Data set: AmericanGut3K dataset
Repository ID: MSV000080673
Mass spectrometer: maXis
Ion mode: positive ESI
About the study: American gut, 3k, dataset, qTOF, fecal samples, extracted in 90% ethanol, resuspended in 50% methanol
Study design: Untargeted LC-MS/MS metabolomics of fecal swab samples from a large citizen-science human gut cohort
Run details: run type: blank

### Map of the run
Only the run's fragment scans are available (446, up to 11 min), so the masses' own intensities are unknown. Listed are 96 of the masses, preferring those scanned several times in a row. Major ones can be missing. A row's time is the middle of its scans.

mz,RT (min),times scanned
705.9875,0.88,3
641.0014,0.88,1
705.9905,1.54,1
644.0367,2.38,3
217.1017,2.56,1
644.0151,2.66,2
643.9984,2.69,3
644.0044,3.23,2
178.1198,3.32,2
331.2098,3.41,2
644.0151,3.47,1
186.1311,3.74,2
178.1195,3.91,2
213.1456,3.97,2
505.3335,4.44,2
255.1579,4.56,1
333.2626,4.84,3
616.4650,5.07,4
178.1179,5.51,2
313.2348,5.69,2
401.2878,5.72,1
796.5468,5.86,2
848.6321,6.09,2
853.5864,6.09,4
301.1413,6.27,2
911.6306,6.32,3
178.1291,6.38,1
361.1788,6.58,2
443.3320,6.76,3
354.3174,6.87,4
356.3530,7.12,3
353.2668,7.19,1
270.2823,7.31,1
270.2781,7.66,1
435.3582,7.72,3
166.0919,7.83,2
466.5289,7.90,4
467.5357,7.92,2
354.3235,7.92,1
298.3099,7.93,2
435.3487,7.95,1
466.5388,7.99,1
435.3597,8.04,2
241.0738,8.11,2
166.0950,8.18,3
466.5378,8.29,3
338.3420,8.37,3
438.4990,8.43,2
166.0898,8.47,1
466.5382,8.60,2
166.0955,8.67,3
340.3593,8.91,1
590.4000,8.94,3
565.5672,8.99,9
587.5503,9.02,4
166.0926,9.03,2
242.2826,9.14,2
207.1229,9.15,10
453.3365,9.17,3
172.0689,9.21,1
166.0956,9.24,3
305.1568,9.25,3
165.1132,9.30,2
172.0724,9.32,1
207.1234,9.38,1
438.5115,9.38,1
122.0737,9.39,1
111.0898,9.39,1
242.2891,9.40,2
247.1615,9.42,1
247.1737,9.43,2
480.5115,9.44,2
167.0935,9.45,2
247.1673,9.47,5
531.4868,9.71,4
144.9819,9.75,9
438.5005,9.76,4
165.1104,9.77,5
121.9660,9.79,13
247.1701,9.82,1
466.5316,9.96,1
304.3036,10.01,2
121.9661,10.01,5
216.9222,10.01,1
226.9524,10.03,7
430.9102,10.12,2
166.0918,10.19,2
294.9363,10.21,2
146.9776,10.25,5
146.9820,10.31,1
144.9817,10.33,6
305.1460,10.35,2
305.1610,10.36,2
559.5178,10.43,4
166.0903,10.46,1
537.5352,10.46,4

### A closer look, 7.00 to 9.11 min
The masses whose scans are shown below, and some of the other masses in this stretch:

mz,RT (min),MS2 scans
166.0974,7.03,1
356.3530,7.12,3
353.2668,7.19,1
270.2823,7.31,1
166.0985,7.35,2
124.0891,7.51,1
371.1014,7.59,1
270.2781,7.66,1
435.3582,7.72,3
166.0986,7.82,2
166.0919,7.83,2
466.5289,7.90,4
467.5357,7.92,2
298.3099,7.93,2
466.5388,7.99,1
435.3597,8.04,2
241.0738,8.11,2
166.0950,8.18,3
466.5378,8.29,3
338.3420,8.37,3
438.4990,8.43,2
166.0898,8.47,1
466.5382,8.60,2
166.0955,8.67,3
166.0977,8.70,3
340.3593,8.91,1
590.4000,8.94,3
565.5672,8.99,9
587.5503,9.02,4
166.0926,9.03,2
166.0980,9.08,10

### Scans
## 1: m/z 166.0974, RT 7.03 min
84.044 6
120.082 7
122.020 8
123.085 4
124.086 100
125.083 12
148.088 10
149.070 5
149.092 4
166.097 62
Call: Ion C8H12N3O+, likely [M+H]+ of C8H11N3O; structure open.
Peak assignments:
  84.044 = C4H6NO+
  124.086 = C6H10N3+
  149.070 = C8H9N2O+
  166.097 = precursor

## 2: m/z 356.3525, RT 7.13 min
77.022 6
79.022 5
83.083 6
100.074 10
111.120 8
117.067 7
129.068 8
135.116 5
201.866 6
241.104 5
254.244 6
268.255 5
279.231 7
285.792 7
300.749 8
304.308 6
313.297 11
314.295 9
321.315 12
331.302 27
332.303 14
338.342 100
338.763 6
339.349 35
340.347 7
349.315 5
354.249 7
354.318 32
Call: Ion C22H46NO2+, likely [M+H]+ of C22H45NO2; structure open.
Peak assignments:
  135.116 = C10H15+
  321.315 = C22H41O+
  338.342 = C22H44NO+

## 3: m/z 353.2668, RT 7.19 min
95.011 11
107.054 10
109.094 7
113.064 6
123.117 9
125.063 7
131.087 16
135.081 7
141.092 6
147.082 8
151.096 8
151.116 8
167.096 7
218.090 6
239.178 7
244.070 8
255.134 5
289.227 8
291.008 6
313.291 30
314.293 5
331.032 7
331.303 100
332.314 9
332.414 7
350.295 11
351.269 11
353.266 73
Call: Best ion formula, uncertain: C19H38NaO4+. This ion alone may not settle the call. Much of the strong signal is not assigned to this ion.

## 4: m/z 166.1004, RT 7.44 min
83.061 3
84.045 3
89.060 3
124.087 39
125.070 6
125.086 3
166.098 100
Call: Ion C8H12N3O+, likely [M+H]+ of C8H11N3O; structure open.
Peak assignments:
  84.045 = C4H6NO+
  124.087 = C6H10N3+
  125.070 = C6H9N2O+
  166.098 = precursor
Structure candidates for C8H11N3O [M+H]+, most likely first:
  CC(=O)Nc1ccc(C)c(N)n1 (in silico) (8%)
  N-(2,4-diaminophenyl)acetamide, CC(=O)Nc1ccc(N)cc1N (8%)
  CC(=O)Nc1nc(N)ccc1C (in silico) (4%)
  CC(=O)Nc1cc(C)cc(N)n1 (in silico) (4%)
  not listed (76%)

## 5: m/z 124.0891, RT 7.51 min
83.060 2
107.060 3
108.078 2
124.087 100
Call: The ion is C6H10N3+.
Peak assignments:
  83.060 = C4H7N2+
  107.060 = C6H7N2+
  124.087 = precursor

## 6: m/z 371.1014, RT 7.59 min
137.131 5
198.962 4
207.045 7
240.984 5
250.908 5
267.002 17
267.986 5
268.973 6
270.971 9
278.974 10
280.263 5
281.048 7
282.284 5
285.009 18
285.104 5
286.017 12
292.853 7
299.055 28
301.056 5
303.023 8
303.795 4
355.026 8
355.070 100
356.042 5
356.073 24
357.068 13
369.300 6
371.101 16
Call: Likely siloxane background ion.

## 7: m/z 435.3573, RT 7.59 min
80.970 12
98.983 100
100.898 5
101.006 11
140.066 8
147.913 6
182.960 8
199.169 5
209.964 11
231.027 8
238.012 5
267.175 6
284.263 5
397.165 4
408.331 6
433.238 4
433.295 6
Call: [M+H]+ of C24H51O4P; a weak lead is Tris(2-ethylhexyl)phosphate, CCCCC(CC)COP(=O)(OCC(CC)CCCC)OCC(CC)CCCC or something close to it.
Peak assignments:
  98.983 = H4O4P+
Structure candidates for C24H51O4P [M+H]+, most likely first:
  Tris(2-ethylhexyl)phosphate, CCCCC(CC)COP(=O)(OCC(CC)CCCC)OCC(CC)CCCC (39%)
  not listed (61%)

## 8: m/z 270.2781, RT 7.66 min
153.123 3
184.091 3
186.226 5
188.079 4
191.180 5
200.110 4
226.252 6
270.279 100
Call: Best ion formula, uncertain: C17H36NO+. This scan alone may not settle the call.

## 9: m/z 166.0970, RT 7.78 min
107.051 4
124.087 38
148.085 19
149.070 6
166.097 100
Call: Ion C8H12N3O+, likely [M+H]+ of C8H11N3O; structure open.
Peak assignments:
  124.087 = C6H10N3+
  149.070 = C8H9N2O+
  166.097 = precursor
Structure candidates for C8H11N3O [M+H]+, most likely first:
  N-(2,4-diaminophenyl)acetamide, CC(=O)Nc1ccc(N)cc1N (15%)
  CC(=O)Nc1c(N)cccc1N (in silico) (7%)
  CC(=O)Nc1cc(C)cc(N)n1 (in silico) (4%)
  not listed (74%)

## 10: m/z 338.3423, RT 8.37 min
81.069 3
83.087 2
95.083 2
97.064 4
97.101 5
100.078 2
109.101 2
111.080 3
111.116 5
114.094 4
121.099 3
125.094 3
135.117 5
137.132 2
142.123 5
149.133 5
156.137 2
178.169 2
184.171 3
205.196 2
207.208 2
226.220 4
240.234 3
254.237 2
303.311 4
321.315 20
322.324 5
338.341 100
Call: The ion is C22H44NO+. Likely class: Fatty Acyls.
Peak assignments:
  81.069 = C6H9+
  97.064 = C6H9O+
  97.101 = C7H13+
  109.101 = C8H13+
  111.080 = C7H11O+
  111.116 = C8H15+
  135.117 = C10H15+
  137.132 = C10H17+
  149.133 = C11H17+
  156.137 = C9H18NO+
  321.315 = C22H41O+
  338.341 = precursor

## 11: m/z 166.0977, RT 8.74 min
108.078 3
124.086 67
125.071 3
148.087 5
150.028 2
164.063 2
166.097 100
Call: Ion C8H12N3O+, likely [M+H]+ of C8H11N3O; structure open. Likely class: Organonitrogen compounds.
Peak assignments:
  124.086 = C6H10N3+
  125.071 = C6H9N2O+
  148.087 = C8H10N3+
  166.097 = precursor
Structure candidates for C8H11N3O [M+H]+, most likely first:
  N-(4,6-dimethylpyrimidin-2-yl)acetamide, CC(=O)Nc1nc(C)cc(C)n1 (5%)
  N-(2,5-dimethylpyrimidin-4-yl)acetamide, CC(=O)Nc1nc(C)ncc1C (in silico) (5%)
  not listed (90%)

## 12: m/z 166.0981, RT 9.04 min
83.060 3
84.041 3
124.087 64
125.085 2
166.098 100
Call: Ion C8H12N3O+, likely [M+H]+ of C8H11N3O; structure open. Likely class: Organonitrogen compounds.
Peak assignments:
  124.087 = C6H10N3+
  166.098 = precursor
Structure candidates for C8H11N3O [M+H]+, most likely first:
  N-(2,5-dimethylpyrimidin-4-yl)acetamide, CC(=O)Nc1nc(C)ncc1C (in silico) (8%)
  N-(2,6-dimethylpyrimidin-4-yl)acetamide, CC(=O)Nc1cc(C)nc(C)n1 (in silico) (6%)
  N-(4,6-dimethylpyrimidin-2-yl)acetamide, CC(=O)Nc1nc(C)cc(C)n1 (6%)
  not listed (80%)

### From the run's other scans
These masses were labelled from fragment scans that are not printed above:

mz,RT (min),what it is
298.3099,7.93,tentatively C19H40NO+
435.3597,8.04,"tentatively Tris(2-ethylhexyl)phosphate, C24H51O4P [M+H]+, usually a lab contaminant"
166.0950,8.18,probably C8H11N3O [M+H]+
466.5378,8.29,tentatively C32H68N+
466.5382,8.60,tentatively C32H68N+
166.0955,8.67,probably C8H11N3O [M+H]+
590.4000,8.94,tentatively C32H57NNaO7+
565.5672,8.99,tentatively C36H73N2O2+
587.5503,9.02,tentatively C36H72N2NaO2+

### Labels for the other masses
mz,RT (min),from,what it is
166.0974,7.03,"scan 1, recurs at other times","probably C8H11N3O [M+H]+ (perhaps background, or a peak's tail)"
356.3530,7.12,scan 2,probably C22H45NO2 [M+H]+
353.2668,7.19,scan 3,tentatively C19H38NaO4+ (the spectrum may be mixed)
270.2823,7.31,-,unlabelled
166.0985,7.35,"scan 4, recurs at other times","probably C8H11N3O [M+H]+ (perhaps background, or a peak's tail)"
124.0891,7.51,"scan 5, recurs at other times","C6H10N3+ (perhaps background, or a peak's tail)"
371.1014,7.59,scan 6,probably a siloxane background ion
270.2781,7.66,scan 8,tentatively C17H36NO+
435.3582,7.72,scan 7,"tentatively Tris(2-ethylhexyl)phosphate or an isomer, C24H51O4P [M+H]+, usually a lab contaminant"
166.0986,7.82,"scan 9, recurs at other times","probably C8H11N3O [M+H]+ (perhaps background, or a peak's tail)"
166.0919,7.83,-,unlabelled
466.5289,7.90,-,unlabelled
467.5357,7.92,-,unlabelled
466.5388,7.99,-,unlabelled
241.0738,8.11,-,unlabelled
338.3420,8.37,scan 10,C22H44NO+
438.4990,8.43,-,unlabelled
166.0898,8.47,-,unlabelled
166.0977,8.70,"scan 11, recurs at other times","probably C8H11N3O [M+H]+ (perhaps background, or a peak's tail)"
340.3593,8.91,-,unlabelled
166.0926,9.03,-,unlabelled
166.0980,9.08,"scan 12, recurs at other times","probably C8H11N3O [M+H]+ (perhaps background, or a peak's tail)"